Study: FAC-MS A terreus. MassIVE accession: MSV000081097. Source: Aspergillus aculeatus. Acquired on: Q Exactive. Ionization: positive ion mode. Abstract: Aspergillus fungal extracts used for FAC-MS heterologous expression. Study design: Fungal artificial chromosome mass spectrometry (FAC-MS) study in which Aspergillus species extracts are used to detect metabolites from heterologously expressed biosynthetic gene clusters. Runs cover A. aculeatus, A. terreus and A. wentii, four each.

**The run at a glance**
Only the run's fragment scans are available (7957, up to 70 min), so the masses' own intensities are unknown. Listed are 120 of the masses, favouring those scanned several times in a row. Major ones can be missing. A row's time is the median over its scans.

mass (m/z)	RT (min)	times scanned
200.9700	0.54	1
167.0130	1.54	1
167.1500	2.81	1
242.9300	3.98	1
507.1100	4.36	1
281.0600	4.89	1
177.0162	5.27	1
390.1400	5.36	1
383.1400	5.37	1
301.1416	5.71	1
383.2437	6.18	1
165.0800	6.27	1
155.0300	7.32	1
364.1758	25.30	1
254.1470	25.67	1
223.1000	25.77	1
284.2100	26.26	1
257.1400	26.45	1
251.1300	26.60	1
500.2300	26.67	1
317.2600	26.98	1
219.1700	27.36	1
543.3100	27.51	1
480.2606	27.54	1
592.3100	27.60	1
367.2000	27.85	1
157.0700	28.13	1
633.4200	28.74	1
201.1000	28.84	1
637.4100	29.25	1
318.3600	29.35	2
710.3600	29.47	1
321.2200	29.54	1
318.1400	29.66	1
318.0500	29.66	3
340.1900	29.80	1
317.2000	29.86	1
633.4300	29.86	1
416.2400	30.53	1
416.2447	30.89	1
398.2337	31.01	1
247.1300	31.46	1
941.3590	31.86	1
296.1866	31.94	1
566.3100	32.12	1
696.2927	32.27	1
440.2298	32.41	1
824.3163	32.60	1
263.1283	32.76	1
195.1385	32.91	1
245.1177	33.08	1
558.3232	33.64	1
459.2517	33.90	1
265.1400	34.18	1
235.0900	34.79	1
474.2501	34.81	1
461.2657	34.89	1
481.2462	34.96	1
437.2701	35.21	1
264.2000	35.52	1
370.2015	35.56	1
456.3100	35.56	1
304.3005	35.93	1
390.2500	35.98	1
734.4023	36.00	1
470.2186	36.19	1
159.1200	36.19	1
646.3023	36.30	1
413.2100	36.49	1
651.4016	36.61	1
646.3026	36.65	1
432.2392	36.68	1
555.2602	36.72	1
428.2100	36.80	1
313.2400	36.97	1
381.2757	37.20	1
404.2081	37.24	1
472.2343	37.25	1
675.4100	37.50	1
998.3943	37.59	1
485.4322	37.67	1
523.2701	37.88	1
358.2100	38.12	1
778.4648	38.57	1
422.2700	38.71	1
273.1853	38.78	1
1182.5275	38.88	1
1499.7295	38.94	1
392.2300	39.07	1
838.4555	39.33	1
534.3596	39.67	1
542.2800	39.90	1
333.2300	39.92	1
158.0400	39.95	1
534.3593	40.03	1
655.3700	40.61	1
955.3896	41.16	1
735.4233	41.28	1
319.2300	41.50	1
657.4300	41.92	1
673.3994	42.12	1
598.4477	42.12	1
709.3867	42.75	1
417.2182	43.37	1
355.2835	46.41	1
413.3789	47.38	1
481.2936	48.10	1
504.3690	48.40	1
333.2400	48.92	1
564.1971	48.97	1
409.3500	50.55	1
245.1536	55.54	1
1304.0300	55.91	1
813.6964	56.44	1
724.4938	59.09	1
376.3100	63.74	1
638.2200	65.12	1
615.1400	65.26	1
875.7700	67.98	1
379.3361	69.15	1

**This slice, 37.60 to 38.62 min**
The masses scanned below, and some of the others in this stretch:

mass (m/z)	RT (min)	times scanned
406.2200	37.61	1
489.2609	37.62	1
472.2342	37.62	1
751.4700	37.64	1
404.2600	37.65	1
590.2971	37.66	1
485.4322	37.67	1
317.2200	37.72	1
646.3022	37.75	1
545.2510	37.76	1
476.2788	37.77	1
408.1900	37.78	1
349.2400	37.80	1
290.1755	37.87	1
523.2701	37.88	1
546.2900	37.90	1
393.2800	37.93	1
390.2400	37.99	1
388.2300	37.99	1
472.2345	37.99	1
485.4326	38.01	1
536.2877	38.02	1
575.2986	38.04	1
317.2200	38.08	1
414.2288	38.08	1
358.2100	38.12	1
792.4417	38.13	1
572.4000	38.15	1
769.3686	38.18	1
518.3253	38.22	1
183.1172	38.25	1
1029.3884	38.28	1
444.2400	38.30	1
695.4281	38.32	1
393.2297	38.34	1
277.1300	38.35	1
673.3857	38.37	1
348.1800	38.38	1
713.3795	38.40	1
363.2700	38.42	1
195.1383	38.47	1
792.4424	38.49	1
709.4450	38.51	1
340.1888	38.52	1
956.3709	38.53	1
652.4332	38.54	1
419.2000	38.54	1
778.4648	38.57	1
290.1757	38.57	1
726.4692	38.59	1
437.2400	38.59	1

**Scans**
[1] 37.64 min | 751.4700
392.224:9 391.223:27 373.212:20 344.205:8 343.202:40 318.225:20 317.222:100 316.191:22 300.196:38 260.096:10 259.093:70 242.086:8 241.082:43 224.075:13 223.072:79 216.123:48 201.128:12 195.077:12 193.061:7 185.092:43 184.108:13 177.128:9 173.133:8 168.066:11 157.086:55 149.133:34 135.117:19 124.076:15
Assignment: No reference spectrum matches. Formula: undetermined. Small ions: 149.133 C11H17+, 124.076 C7H10NO+.

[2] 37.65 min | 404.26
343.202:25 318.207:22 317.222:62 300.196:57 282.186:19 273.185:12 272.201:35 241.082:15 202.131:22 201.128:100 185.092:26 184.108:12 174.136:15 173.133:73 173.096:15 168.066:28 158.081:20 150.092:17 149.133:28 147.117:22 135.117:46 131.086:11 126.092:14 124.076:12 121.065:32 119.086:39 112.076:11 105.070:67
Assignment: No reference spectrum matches. Formula: undetermined. Small ions: 149.133 C11H17+, 147.117 C11H15+, 131.086 C10H11+, 124.076 C7H10NO+, 121.065 C8H9O+, 119.086 C9H11+, 112.076 C6H10NO+, 105.070 C8H9+.

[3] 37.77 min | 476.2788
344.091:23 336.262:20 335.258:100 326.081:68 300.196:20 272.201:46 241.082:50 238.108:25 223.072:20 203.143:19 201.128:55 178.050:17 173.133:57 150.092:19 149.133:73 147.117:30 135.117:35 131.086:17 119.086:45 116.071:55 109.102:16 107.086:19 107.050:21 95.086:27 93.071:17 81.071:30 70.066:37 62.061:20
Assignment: Lipid: LPE 18:3 (C23H42NO7P, [M+H]+).
Peak formulas, by exact mass:
m/z 62.061 C2H8NO+
m/z 70.066 C4H8N+
m/z 81.071 C6H9+
m/z 93.071 C7H9+
m/z 95.086 C7H11+
m/z 107.050 C7H7O+
m/z 107.086 C8H11+
m/z 109.102 C8H13+
m/z 116.071 C5H10NO2+
m/z 119.086 C9H11+
m/z 131.086 C10H11+
m/z 147.117 C11H15+
m/z 149.133 C11H17+
m/z 150.092 C9H12NO+
m/z 178.050 C9H8NO3+
m/z 201.128 C14H17O+
m/z 203.143 C14H19O+
m/z 238.108 C12H16NO4+
m/z 300.196 C12H31NO5P+ (loss of C11H12O2)

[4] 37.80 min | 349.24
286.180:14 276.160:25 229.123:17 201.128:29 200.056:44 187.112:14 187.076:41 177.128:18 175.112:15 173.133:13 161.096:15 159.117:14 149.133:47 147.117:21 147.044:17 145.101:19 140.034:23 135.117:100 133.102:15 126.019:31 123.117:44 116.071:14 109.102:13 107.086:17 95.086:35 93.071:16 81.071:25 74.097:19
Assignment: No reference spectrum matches. Formula: undetermined. Small ions: 159.117 C12H15+, 149.133 C11H17+, 147.117 C11H15+, 145.101 C11H13+, 140.034 C6H6NO3+, 133.102 C10H13+, 126.019 C5H4NO3+, 123.117 C9H15+, 116.071 C5H10NO2+, 109.102 C8H13+, 107.086 C8H11+, 95.086 C7H11+, 93.071 C7H9+, 81.071 C6H9+, 74.097 C4H12N+.

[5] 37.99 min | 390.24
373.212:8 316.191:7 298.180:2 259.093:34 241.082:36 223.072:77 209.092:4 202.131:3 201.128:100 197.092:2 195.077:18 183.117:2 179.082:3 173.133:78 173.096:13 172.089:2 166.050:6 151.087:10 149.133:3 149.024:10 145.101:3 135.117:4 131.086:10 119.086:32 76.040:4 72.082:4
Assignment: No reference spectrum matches. Formula: undetermined. Small ions: 131.086 C10H11+, 119.086 C9H11+.

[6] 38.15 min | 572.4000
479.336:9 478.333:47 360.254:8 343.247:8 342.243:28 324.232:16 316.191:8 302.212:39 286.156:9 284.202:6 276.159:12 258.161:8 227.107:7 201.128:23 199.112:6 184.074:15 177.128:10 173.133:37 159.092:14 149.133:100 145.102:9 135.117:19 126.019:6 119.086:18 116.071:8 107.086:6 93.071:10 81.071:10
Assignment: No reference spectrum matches. Formula: undetermined. Small ions: 149.133 C11H17+, 145.102 C11H13+, 126.019 C5H4NO3+, 119.086 C9H11+, 116.071 C5H10NO2+, 107.086 C8H11+, 93.071 C7H9+, 81.071 C6H9+.

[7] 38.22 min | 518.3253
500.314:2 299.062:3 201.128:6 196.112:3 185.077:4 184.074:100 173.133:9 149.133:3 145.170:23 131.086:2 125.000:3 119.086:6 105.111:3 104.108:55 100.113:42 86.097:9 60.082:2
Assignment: lysophosphatidylcholine; LPC 18:3; C26H48NO7P; [M+H]+.
Peak formulas, by exact mass:
m/z 86.097 C5H12N+
m/z 100.113 C6H14N+
m/z 104.108 C5H14NO+
m/z 119.086 C9H11+
m/z 184.074 C5H15NO4P+
m/z 201.128 C14H17O+

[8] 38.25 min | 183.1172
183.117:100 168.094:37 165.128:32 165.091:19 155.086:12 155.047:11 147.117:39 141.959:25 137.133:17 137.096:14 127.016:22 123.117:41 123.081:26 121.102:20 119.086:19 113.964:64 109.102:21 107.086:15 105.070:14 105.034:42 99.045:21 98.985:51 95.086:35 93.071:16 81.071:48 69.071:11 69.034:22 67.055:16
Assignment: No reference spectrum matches. Formula: undetermined. Small ions: 155.086 C12H11+, 105.070 C8H9+, 69.071 C5H9+, 67.055 C5H7+.

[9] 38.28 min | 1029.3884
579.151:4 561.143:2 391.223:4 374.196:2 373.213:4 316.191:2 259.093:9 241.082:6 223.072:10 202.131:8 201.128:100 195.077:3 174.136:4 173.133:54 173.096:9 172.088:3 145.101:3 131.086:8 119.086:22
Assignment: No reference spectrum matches. Formula: undetermined. Small ions: 131.086 C10H11+, 119.086 C9H11+.

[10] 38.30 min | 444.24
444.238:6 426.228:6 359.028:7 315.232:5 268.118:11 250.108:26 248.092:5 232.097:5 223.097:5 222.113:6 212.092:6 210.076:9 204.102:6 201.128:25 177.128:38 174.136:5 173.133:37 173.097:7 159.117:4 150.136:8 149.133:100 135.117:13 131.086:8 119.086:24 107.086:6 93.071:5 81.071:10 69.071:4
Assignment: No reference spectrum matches. Formula: undetermined. Small ions: 149.133 C11H17+, 131.086 C10H11+, 119.086 C9H11+, 107.086 C8H11+, 81.071 C6H9+.

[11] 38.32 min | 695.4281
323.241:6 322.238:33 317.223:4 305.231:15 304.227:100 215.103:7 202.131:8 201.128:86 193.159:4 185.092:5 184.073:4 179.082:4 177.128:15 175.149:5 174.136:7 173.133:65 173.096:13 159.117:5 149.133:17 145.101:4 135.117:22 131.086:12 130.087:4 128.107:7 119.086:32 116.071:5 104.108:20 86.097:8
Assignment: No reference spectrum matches. Formula: undetermined. Small ions: 149.133 C11H17+, 131.086 C10H11+, 128.107 C7H14NO+, 119.086 C9H11+, 104.108 C5H14NO+, 86.097 C5H12N+.

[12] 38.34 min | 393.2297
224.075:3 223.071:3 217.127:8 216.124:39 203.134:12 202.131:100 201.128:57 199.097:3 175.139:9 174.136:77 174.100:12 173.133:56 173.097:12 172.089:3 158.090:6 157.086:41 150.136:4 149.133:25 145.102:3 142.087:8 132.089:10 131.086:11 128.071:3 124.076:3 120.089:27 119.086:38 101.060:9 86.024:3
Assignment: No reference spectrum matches. Formula: undetermined. Small ions: 149.133 C11H17+, 142.087 C7H12NO2+, 131.086 C10H11+, 119.086 C9H11+, 101.060 C5H9O2+.

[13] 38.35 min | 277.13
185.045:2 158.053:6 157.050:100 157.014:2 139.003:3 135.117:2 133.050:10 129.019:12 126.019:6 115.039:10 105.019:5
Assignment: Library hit: Triethyl citrate; C12H20O7; [M+H]+; CCOC(=O)CC(O)(CC(=O)OCC)C(=O)OCC.
Peak formulas, by exact mass:
m/z 105.019 C3H5O4+ (loss of C9H16O3)
m/z 115.039 C5H7O3+ (loss of C7H14O4)
m/z 129.019 C5H5O4+ (loss of C7H16O3)
m/z 133.050 C5H9O4+ (loss of C7H12O3)
m/z 157.050 C7H9O4+ (loss of C5H12O3)

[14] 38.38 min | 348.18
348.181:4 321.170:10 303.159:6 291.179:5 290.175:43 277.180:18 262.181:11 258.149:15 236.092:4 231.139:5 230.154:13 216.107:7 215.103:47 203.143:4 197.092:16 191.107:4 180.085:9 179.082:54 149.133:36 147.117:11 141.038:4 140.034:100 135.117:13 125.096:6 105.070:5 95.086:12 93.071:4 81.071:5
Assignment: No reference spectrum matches. Formula: undetermined. Small ions: 149.133 C11H17+, 147.117 C11H15+, 140.034 C6H6NO3+, 125.096 C8H13O+, 105.070 C8H9+, 95.086 C7H11+.

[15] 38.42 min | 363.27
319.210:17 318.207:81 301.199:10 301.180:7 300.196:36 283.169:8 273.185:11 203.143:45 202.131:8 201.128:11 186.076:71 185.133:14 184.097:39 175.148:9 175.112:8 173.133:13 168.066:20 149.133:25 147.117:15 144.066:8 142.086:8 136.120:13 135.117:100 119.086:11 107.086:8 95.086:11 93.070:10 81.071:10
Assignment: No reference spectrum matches. Formula: undetermined. Small ions: 149.133 C11H17+, 147.117 C11H15+, 144.066 C6H10NO3+, 119.086 C9H11+, 107.086 C8H11+, 95.086 C7H11+, 93.070 C7H9+, 81.071 C6H9+.

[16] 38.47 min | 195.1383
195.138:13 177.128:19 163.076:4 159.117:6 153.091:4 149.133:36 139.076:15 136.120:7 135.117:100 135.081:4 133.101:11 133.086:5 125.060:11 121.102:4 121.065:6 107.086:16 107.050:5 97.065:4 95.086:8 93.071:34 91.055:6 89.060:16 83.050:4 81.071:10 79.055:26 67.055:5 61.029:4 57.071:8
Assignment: Dihydrojasmonic Acid, C12H20O3, [M+H-H2O]+, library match (level 2). SMILES CCCCCC1C(=O)CCC1CC(=O)O Stereochemistry is not determined.
Peak formulas, by exact mass:
m/z 57.071 C4H9+ (*CCCC)
m/z 61.029 C2H5O2+ (loss of C10H14)
m/z 67.055 C5H7+ (loss of C7H12O2)
m/z 79.055 C6H7+ (loss of C6H12O2)
m/z 81.071 C6H9+ (loss of C6H10O2)
m/z 83.050 C5H7O+ (loss of C7H12O)
m/z 91.055 C7H7+ (loss of C5H12O2)
m/z 93.071 C7H9+ (loss of C5H10O2)
m/z 95.086 C7H11+ (loss of C5H8O2)
m/z 97.065 C6H9O+ (loss of C6H10O)
m/z 107.050 C7H7O+ (loss of C5H12O)
m/z 107.086 C8H11+ (loss of C4H8O2)
m/z 121.065 C8H9O+ (loss of C4H10O)
m/z 121.102 C9H13+ (loss of C3H6O2)
m/z 125.060 C7H9O2+ (loss of C5H10)
m/z 133.101 C10H13+ (loss of C2H6O2)
m/z 135.081 C9H11O+ (loss of C3H8O)
m/z 139.076 C8H11O2+ (loss of C4H8)
m/z 149.133 C11H17+ (loss of CH2O2)
m/z 153.091 C9H13O2+ (loss of C3H6)
m/z 159.117 C12H15+ (loss of 2 H2O)
m/z 177.128 C12H17O+ (loss of H2O)
m/z 195.138 C12H19O2+ precursor

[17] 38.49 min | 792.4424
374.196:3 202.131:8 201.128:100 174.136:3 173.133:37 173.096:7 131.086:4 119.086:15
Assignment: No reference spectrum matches. Formula: undetermined. Small ions: 119.086 C9H11+.

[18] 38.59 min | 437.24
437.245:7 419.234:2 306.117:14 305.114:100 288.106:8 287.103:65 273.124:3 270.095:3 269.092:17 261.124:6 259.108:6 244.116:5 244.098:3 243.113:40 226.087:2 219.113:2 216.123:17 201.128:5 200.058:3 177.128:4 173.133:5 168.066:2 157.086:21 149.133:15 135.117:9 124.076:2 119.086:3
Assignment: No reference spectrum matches. Formula: undetermined. Small ions: 149.133 C11H17+.

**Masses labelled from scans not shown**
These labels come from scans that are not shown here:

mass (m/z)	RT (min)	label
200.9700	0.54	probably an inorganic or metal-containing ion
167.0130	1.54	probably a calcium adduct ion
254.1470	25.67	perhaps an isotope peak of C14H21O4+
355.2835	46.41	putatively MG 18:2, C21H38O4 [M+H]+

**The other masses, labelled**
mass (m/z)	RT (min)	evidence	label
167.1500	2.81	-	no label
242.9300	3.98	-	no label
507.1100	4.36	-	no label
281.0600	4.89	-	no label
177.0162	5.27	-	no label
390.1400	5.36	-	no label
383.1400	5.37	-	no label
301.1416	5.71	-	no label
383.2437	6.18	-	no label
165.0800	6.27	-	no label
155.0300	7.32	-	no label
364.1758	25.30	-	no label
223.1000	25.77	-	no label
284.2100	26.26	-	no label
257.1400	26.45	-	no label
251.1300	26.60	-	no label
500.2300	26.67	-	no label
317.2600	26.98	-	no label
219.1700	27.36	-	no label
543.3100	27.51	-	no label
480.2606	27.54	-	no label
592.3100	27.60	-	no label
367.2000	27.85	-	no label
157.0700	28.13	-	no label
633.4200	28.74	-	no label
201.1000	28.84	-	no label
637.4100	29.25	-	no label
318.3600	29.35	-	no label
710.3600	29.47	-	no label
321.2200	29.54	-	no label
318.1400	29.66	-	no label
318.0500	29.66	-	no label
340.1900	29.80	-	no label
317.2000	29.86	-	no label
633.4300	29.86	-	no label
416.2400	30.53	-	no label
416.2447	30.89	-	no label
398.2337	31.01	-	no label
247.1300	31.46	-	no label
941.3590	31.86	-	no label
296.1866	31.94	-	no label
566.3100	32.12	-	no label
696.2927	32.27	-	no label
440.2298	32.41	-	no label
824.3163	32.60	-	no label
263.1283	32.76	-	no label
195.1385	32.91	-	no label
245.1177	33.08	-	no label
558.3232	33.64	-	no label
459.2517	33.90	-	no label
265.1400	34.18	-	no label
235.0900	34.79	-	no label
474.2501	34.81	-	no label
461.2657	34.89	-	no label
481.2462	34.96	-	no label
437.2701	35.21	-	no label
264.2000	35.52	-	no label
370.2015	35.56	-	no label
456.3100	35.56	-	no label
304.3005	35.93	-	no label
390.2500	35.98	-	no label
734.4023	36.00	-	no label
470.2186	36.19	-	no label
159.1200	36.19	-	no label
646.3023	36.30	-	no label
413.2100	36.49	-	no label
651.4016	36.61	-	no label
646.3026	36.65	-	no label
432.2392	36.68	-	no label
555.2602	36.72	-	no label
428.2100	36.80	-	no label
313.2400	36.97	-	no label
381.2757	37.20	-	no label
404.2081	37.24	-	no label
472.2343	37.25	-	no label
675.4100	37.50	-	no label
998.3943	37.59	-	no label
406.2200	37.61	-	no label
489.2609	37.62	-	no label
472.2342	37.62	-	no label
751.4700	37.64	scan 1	no label
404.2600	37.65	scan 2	no label
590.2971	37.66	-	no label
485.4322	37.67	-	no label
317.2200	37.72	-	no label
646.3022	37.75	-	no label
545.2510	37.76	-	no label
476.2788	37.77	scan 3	LPE 18:3, C23H42NO7P [M+H]+
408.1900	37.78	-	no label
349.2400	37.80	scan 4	no label
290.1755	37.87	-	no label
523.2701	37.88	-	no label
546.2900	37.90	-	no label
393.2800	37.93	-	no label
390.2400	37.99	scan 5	no label
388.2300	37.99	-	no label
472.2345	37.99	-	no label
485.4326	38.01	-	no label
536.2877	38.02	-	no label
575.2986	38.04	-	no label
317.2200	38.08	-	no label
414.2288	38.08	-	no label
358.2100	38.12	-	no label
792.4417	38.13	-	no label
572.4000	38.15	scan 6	no label
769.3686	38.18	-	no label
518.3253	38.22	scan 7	LPC 18:3, C26H48NO7P [M+H]+
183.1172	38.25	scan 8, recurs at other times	no label (perhaps background, or a peak's tail)
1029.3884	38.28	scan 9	no label
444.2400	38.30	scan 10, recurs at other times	no label (perhaps background, or a peak's tail)
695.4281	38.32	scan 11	no label
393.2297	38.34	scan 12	no label
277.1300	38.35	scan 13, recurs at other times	putatively Triethyl citrate, C12H20O7 [M+H]+, usually a lab contaminant (perhaps background, or a peak's tail)
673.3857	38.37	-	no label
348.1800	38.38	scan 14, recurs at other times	no label (perhaps background, or a peak's tail)
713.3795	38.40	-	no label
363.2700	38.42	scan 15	no label
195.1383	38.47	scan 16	putatively Dihydrojasmonic Acid, C12H20O3 [M+H-H2O]+
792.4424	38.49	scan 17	no label
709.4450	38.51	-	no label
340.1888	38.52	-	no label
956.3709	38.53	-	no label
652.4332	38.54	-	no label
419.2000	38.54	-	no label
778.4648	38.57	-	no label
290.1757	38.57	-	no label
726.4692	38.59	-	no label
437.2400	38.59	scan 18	no label
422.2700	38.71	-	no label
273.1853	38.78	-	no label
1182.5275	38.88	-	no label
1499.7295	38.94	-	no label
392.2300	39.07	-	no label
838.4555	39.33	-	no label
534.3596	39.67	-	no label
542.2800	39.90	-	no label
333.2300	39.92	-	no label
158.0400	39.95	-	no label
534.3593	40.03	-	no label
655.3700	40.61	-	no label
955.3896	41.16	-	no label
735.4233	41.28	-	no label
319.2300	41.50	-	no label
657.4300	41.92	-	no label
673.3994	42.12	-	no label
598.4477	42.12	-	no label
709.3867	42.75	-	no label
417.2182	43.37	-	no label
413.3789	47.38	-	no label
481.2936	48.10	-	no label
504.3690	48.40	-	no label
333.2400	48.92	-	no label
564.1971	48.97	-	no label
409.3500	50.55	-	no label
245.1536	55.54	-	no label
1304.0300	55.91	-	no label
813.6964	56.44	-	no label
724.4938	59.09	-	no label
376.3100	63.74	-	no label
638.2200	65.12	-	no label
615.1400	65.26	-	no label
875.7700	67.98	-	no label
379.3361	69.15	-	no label